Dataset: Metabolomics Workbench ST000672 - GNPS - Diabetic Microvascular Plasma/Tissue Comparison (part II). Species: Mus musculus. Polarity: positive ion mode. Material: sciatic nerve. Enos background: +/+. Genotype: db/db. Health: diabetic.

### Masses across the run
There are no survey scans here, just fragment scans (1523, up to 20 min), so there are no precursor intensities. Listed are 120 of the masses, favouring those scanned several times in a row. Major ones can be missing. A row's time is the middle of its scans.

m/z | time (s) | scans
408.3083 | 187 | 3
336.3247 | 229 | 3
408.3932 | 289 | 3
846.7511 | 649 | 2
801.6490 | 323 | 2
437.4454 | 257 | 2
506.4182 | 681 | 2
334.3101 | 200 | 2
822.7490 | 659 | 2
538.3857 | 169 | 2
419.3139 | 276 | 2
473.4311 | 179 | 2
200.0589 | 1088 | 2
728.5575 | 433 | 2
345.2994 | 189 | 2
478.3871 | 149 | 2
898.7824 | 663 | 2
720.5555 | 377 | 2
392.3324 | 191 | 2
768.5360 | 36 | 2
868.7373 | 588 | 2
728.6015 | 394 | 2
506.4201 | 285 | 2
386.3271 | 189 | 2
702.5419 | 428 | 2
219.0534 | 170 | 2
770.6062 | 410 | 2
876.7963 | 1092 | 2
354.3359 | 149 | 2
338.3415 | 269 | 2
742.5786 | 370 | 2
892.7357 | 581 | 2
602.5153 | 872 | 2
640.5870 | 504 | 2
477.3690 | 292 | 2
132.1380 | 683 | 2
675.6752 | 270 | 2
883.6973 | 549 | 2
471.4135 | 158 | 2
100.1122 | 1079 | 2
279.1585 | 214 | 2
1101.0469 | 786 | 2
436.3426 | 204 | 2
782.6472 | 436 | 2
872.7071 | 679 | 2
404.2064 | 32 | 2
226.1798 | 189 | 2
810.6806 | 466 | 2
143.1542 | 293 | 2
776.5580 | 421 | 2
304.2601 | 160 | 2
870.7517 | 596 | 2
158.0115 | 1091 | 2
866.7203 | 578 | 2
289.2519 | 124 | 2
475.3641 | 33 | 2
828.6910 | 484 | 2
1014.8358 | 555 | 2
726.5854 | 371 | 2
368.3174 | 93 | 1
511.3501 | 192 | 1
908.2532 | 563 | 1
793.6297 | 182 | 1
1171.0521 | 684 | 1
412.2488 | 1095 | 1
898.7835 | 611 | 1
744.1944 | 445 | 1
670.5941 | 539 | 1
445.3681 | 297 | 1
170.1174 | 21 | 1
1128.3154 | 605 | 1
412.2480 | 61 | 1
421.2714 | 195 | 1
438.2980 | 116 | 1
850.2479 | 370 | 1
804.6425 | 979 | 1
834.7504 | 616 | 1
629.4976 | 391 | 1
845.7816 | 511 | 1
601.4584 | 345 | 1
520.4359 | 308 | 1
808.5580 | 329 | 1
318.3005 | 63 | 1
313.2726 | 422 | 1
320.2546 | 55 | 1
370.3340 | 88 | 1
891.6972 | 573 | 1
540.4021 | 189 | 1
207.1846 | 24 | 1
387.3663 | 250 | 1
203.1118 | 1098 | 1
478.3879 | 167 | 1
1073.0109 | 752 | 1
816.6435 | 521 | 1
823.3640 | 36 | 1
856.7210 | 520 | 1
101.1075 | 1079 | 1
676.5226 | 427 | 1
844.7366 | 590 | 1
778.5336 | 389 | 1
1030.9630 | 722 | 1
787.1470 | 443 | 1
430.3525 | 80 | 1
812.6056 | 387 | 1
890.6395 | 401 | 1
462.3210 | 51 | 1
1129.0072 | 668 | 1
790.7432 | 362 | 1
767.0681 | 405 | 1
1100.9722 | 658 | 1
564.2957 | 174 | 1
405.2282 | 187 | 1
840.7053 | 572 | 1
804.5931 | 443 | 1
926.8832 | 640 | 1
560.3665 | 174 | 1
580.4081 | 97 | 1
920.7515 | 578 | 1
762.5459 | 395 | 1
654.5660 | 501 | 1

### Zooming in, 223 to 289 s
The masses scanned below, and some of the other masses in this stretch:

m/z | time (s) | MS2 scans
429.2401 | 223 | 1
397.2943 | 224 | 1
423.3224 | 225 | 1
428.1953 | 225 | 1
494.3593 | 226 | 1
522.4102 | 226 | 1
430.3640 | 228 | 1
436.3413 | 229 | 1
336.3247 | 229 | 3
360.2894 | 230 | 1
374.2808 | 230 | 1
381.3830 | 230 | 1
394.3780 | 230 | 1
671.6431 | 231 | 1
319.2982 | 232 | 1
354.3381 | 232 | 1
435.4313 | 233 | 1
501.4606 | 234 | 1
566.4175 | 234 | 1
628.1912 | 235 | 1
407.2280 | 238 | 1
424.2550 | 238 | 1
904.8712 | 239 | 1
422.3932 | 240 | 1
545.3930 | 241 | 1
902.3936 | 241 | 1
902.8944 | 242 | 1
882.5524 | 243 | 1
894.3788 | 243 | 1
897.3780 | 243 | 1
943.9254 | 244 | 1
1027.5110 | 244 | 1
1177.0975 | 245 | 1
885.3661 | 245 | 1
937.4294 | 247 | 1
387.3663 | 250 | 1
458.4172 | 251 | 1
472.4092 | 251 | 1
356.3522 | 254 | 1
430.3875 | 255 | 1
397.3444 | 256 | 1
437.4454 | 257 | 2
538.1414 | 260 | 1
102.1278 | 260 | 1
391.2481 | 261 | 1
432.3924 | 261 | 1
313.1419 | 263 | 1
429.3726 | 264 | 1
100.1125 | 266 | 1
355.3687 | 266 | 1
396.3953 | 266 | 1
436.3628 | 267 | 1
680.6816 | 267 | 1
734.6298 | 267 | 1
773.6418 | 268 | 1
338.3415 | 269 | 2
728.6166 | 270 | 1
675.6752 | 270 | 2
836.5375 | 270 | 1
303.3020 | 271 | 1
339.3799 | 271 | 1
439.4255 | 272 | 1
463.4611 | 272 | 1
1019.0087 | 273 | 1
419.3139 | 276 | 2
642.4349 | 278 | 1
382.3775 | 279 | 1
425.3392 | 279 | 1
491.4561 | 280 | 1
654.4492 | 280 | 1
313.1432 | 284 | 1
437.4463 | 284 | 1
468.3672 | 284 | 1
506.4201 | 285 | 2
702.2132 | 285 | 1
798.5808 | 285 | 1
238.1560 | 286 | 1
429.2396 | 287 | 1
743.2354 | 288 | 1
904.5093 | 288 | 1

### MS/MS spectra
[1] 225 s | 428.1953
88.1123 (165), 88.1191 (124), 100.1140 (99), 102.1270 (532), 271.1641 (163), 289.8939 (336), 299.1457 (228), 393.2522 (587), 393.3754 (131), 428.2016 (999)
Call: Small ions: 102.1270 C6H16N+, 88.1123 C5H14N+.

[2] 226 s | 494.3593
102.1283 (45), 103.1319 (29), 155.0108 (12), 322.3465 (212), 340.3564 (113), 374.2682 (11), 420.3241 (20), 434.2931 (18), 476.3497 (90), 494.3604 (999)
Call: Probably LPE O-20:1, C25H52NO6P, as [M+H]+.
Annotated peaks:
494.3604 = precursor
476.3497 = C25H51NO5P+ (loss of H2O)
420.3241 = C22H47NO4P+ (loss of C3H6O2)
340.3564 = C22H46NO+ (loss of C3H7O5P)
322.3465 = C22H44N+ (loss of C3H9O6P)
155.0108 = C3H8O5P+
102.1283 = C6H16N+

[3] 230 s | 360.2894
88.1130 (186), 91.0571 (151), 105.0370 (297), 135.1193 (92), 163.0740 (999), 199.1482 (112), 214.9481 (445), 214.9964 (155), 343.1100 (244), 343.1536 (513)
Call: Tentative composition C23H38NO2+.

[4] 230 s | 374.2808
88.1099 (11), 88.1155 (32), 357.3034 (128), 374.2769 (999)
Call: Tentative composition C22H36N3O2+. A better scan would help confirm this.

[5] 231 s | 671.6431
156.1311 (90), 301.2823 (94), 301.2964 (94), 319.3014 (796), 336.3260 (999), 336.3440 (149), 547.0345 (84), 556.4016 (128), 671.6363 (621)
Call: The ion at 336.3260 would be the monomer if this is a proton-bound dimer. Candidate ion formulas, none certain: C44H83N2O2+, score 0.55. If C44H83N2O2+: assigned product ions: 336.3260 C22H42NO+, 319.3014 C22H39O+.

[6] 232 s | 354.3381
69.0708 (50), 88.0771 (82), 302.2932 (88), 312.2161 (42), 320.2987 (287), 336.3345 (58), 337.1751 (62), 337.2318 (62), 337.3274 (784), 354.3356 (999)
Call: Tentative composition C22H44NO2+. A better scan would help confirm this.

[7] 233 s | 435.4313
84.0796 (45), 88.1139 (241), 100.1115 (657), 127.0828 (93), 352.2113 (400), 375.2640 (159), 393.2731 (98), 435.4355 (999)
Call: Small ions: 100.1115 C6H14N+, 84.0796 C5H10N+.

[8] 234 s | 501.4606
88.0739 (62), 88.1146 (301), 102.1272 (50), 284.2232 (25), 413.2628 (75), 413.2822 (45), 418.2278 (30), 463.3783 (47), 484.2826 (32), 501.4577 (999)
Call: Small ions: 102.1272 C6H16N+.

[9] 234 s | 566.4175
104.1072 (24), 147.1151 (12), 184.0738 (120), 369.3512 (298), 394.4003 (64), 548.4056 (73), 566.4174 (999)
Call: lysophosphatidylcholine; LPC 21:0; C29H60NO7P; [M+H]+.
Annotated peaks:
566.4174 = precursor
548.4056 = C29H59NO6P+ (loss of H2O)
369.3512 = C27H45+
184.0738 = C5H15NO4P+
104.1072 = C5H14NO+

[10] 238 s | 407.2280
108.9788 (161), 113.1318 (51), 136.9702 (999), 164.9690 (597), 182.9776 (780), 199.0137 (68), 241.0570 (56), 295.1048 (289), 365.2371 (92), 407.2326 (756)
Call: Small ions: 113.1318 C8H17+.

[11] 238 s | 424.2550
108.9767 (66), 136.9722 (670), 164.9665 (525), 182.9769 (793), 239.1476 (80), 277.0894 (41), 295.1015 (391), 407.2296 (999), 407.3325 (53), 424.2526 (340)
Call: Ion C20H42NO4S2+, likely [M+NH4]+ of C20H38O4S2; structure open.
Structure candidates for C20H38O4S2 [M+NH4]+, most likely first:
29% CCCCC(CC)COC(=O)CSSCC(=O)OCC(CC)CCCC
14% CC(C)CCCCCOC(=O)CSSCC(=O)OCCCCCC(C)C
7% octyl 2-[(2-octoxy-2-oxoethyl)disulfanyl]acetate, CCCCCCCCOC(=O)CSSCC(=O)OCCCCCCCC
4% CCCCC(C)CCOC(=O)CSSCC(=O)OCCC(C)CCCC
3% CC(C)CCC(C)COC(=O)CSSCC(=O)OCC(C)CCC(C)C
43% none of these
Annotated peaks:
424.2526 = precursor
407.2296 = C20H39O4S2+ (loss of NH3)
295.1015 = C12H23O4S2+ (loss of C8H19N)
182.9769 = C4H7O4S2+
164.9665 = C4H5O3S2+
136.9722 = C3H5O2S2+
108.9767 = C2H5OS2+

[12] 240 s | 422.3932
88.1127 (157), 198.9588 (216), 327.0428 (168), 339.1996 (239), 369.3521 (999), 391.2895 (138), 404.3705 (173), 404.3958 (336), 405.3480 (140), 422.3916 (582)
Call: Small ions: 88.1127 C5H14N+.

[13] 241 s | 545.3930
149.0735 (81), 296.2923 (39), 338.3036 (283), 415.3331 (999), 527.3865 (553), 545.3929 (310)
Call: Ion C29H57N2O5S+, likely [M+H]+ of C29H56N2O5S; structure open. Likely class: Fatty Acyls.
Structure candidates for C29H56N2O5S [M+H]+, most likely first:
17% CCCCCCCCCCCCCCCCCC(=O)SCCNC(=O)CCNC(=O)C(O)C(C)(C)CO (in silico)
83% none of these
Annotated peaks:
545.3929 = precursor
527.3865 = C29H55N2O4S+ (loss of H2O)
338.3036 = C21H40NO2+
149.0735 = C5H13N2OS+

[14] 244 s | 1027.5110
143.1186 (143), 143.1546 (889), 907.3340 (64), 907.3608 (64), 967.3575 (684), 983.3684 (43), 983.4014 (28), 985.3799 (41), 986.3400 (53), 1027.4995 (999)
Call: Small ions: 143.1546 C8H19N2+, 143.1186 C7H15N2O+.

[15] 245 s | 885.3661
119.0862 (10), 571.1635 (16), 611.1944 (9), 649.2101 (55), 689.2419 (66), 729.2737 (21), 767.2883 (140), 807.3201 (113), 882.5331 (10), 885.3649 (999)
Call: Losses from the precursor: C6H6 to 807.3201. Small ions: 119.0862 C9H11+.

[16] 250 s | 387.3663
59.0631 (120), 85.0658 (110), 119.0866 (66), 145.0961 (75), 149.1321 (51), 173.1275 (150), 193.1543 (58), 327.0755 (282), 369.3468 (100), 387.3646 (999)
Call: Small ions: 149.1321 C11H17+, 145.0961 C6H13N2O2+, 119.0866 C9H11+, 85.0658 C5H9O+.

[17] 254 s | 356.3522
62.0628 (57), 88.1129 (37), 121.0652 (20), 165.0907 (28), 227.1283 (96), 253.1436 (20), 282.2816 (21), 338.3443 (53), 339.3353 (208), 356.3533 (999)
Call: Tentative composition C22H46NO2+.

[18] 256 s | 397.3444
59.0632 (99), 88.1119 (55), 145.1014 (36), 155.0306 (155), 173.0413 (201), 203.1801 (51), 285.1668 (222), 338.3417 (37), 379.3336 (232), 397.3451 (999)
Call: Tentative composition C28H45O+.

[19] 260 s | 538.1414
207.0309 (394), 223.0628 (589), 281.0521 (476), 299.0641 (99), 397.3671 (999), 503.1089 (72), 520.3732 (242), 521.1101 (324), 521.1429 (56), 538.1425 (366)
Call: Likely siloxane background ion.

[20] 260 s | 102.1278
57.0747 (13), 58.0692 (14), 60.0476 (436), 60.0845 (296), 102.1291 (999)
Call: Tentative composition C6H16N+.

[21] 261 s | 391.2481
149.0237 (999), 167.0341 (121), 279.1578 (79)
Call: Candidate ion formulas, none certain: C23H35O5+, score 0.50.

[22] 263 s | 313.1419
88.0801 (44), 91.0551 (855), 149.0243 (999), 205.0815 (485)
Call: [M+H]+ of C19H20O4; probably Benzyl butyl phthalate, CCCCOC(=O)c1ccccc1C(=O)OCc1ccccc1 or a near isomer.
Structure candidates for C19H20O4 [M+H]+, most likely first:
45% Benzyl butyl phthalate, CCCCOC(=O)c1ccccc1C(=O)OCc1ccccc1
55% none of these
Annotated peaks:
149.0243 = C8H5O3+ (loss of C11H16O)
91.0551 = C7H7+

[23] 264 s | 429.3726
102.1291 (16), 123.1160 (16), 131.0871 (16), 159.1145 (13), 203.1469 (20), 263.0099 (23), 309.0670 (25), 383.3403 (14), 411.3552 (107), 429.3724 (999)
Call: Tentative composition C29H49O2+.

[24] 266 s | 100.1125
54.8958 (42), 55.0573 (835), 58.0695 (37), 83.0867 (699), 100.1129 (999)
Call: The ion is C6H14N+.

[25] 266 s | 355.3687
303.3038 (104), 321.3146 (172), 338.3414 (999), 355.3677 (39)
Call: Tentative composition C22H47N2O+.
Annotated peaks:
355.3677 = precursor
338.3414 = C22H44NO+ (loss of NH3)

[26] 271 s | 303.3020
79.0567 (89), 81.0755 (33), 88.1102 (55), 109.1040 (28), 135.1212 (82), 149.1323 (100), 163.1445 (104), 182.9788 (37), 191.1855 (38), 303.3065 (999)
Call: Tentative composition C22H39+. Possibly formed in the source.

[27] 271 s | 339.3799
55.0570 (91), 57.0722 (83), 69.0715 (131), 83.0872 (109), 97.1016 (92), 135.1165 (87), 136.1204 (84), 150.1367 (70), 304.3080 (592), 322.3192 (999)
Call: Small ions: 135.1165 C10H15+, 97.1016 C7H13+.

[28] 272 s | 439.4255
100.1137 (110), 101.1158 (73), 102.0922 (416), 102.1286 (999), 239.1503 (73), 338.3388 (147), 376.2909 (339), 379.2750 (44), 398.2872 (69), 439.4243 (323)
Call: Small ions: 102.1286 C6H16N+, 102.0922 C5H12NO+.

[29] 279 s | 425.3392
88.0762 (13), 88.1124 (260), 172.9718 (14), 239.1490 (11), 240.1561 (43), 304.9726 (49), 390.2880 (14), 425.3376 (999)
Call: Small ions: 88.1124 C5H14N+, 88.0762 C4H10NO+.

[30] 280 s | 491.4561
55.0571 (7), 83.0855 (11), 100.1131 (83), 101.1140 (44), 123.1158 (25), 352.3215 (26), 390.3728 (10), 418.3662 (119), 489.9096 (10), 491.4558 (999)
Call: [M+H]+ of C31H58N2O2; a weak lead is CCCCCCCCCCCCCCCCCCC1CC(=O)N(C2CC(C)(C)NC(C)(C)C2)C1=O or something close to it.
Annotated peaks:
491.4558 = precursor
418.3662 = C27H48NO2+ (loss of C4H11N)
390.3728 = C26H48NO+ (loss of C5H11NO)
352.3215 = C22H42NO2+ (loss of C9H17N)
123.1158 = C9H15+
100.1131 = C6H14N+
83.0855 = C6H11+

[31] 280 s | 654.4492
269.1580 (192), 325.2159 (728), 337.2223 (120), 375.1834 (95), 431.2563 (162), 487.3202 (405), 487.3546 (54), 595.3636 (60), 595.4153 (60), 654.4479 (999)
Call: Ion C43H60NO4+, likely [M+NH4]+ of C43H56O4; structure open. Likely class: Benzene and substituted derivatives.
Structure candidates for C43H56O4 [M+NH4]+, most likely first:
28% CC(C)(C)c1ccc(O)c(Cc2cc(C(C)(C)C)cc(Cc3cc(C(C)(C)C)cc(Cc4cc(C(C)(C)C)ccc4O)c3O)c2O)c1
6% CC(C)(C)c1cc(Cc2ccc(O)c(C(C)(C)C)c2)c(O)c(Cc2cc(C(C)(C)C)cc(Cc3ccc(O)c(C(C)(C)C)c3)c2O)c1
4% CC(C)(C)c1cc(C(c2ccc(O)c(C(C)(C)C)c2)C(C)(c2ccc(O)c(C(C)(C)C)c2)c2ccc(O)c(C(C)(C)C)c2)ccc1O
62% none of these
Annotated peaks:
654.4479 = precursor
595.4153 = C41H55O3+ (loss of C2H5NO)
487.3546 = C34H47O2+ (loss of C9H13NO2)
487.3202 = C33H43O3+ (loss of C10H17NO)
431.2563 = C29H35O3+
375.1834 = C24H25NO3+•
337.2223 = C19H31NO4+•
325.2159 = C22H29O2+

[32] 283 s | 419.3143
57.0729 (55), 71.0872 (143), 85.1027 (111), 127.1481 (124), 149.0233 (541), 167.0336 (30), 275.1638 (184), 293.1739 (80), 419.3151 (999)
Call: [M+H]+ of C26H42O4; probably Diisononyl phthalate, CC(C)CCCCCCOC(=O)c1ccccc1C(=O)OCCCCCCC(C)C or a near isomer.
Annotated peaks:
419.3151 = precursor
293.1739 = C17H25O4+ (loss of C9H18)
275.1638 = C17H23O3+ (loss of C9H20O)
167.0336 = C8H7O4+
149.0233 = C8H5O3+
127.1481 = C9H19+

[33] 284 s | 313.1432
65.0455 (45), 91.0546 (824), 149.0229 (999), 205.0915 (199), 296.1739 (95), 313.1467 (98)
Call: [M+H]+ of C19H20O4; probably Benzyl butyl phthalate, CCCCOC(=O)c1ccccc1C(=O)OCc1ccccc1 or a near isomer. Likely class: Benzene and substituted derivatives.
Structure candidates for C19H20O4 [M+H]+, most likely first:
43% Benzyl butyl phthalate, CCCCOC(=O)c1ccccc1C(=O)OCc1ccccc1
57% none of these
Annotated peaks:
313.1467 = precursor
149.0229 = C8H5O3+ (loss of C11H16O)
91.0546 = C7H7+

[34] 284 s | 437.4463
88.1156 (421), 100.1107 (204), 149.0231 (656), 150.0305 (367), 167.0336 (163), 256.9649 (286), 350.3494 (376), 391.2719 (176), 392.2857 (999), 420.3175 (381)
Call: Tentative composition C28H57N2O+. A better scan would help confirm this. Much of the strong signal is not assigned to this ion.

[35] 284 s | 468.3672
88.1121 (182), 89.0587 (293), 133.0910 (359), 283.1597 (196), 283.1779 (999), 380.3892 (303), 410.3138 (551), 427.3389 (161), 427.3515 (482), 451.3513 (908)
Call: Tentative composition C27H50NO5+. This spectrum alone may not be enough to confirm it.

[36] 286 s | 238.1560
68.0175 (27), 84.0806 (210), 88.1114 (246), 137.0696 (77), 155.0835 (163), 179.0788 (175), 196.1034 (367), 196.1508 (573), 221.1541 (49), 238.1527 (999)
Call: Small ions: 88.1114 C5H14N+, 84.0806 C5H10N+.

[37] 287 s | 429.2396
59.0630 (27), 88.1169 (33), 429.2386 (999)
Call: Tentative composition C24H38KO4+. This ion alone may not settle the call.

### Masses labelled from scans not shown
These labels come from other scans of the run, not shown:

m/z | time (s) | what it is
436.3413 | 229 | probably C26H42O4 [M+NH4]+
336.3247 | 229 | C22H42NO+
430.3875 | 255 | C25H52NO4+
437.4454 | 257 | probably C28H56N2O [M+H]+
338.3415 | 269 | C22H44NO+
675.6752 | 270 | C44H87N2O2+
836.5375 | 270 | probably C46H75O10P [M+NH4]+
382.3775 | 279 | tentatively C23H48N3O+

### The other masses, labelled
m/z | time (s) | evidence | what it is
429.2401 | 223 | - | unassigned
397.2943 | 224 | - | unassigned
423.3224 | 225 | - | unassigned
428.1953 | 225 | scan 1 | unassigned
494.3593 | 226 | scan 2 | likely LPE O-20:1, C25H52NO6P [M+H]+
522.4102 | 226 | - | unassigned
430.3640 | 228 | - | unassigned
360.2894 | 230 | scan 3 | tentatively C23H38NO2+
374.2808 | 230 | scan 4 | tentatively C22H36N3O2+
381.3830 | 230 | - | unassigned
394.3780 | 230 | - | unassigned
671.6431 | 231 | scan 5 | unassigned
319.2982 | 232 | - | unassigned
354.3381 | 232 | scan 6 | tentatively C22H44NO2+
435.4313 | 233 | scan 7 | unassigned
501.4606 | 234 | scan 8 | unassigned
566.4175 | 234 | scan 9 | LPC 21:0, C29H60NO7P [M+H]+
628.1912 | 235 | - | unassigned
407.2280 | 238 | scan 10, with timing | probably [M+H]+ of the molecule that gives 424.2550 (C20H38O4S2)
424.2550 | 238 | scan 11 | probably C20H38O4S2 [M+NH4]+
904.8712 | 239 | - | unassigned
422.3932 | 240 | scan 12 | unassigned
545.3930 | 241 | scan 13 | probably C29H56N2O5S [M+H]+
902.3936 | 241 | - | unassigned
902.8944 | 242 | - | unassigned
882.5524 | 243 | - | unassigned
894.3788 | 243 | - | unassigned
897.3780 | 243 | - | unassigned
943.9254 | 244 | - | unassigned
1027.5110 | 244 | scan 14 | unassigned
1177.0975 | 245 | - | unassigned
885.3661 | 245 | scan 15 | unassigned
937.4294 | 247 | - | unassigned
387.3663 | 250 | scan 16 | unassigned
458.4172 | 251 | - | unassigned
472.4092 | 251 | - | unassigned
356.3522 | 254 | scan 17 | tentatively C22H46NO2+
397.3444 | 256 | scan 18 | tentatively C28H45O+
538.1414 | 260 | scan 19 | probably a siloxane background ion
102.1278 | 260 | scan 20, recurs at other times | tentatively C6H16N+ (perhaps background, or a peak's tail)
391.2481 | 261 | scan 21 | unassigned
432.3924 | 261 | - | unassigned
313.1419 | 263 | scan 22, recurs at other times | likely Benzyl butyl phthalate or an isomer, C19H20O4 [M+H]+, usually a lab contaminant (perhaps background, or a peak's tail)
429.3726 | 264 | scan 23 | tentatively C29H49O2+
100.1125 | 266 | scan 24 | probably C6H14N+
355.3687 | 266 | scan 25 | tentatively C22H47N2O+
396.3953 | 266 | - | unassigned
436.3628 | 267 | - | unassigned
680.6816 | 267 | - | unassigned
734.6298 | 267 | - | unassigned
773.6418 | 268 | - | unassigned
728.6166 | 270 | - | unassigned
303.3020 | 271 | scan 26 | tentatively C22H39+
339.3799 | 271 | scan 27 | unassigned
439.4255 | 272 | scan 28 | unassigned
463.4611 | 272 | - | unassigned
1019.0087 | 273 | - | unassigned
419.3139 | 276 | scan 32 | likely Diisononyl phthalate or an isomer, C26H42O4 [M+H]+, usually a lab contaminant
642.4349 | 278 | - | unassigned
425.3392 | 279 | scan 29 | unassigned
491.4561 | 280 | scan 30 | tentatively CCCCCCCCCCCCCCCCCCC1CC(=O)N(C2CC(C)(C)NC(C)(C)C2)C1=O or an isomer, C31H58N2O2 [M+H]+, usually a lab contaminant
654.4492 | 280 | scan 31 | probably C43H56O4 [M+NH4]+
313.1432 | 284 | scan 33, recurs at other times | likely Benzyl butyl phthalate or an isomer, C19H20O4 [M+H]+, usually a lab contaminant (perhaps background, or a peak's tail)
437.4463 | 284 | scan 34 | tentatively C28H57N2O+ (the spectrum may be mixed)
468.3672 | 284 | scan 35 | tentatively C27H50NO5+
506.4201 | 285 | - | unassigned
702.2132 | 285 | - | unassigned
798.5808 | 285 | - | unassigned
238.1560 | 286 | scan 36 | unassigned
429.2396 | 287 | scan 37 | tentatively C24H38KO4+
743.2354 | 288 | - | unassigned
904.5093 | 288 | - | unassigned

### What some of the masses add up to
- At 238 s, 2 masses probably come from one molecule, C20H38O4S2: 424.2550 [M+NH4]+ and 407.2280 [M+H]+.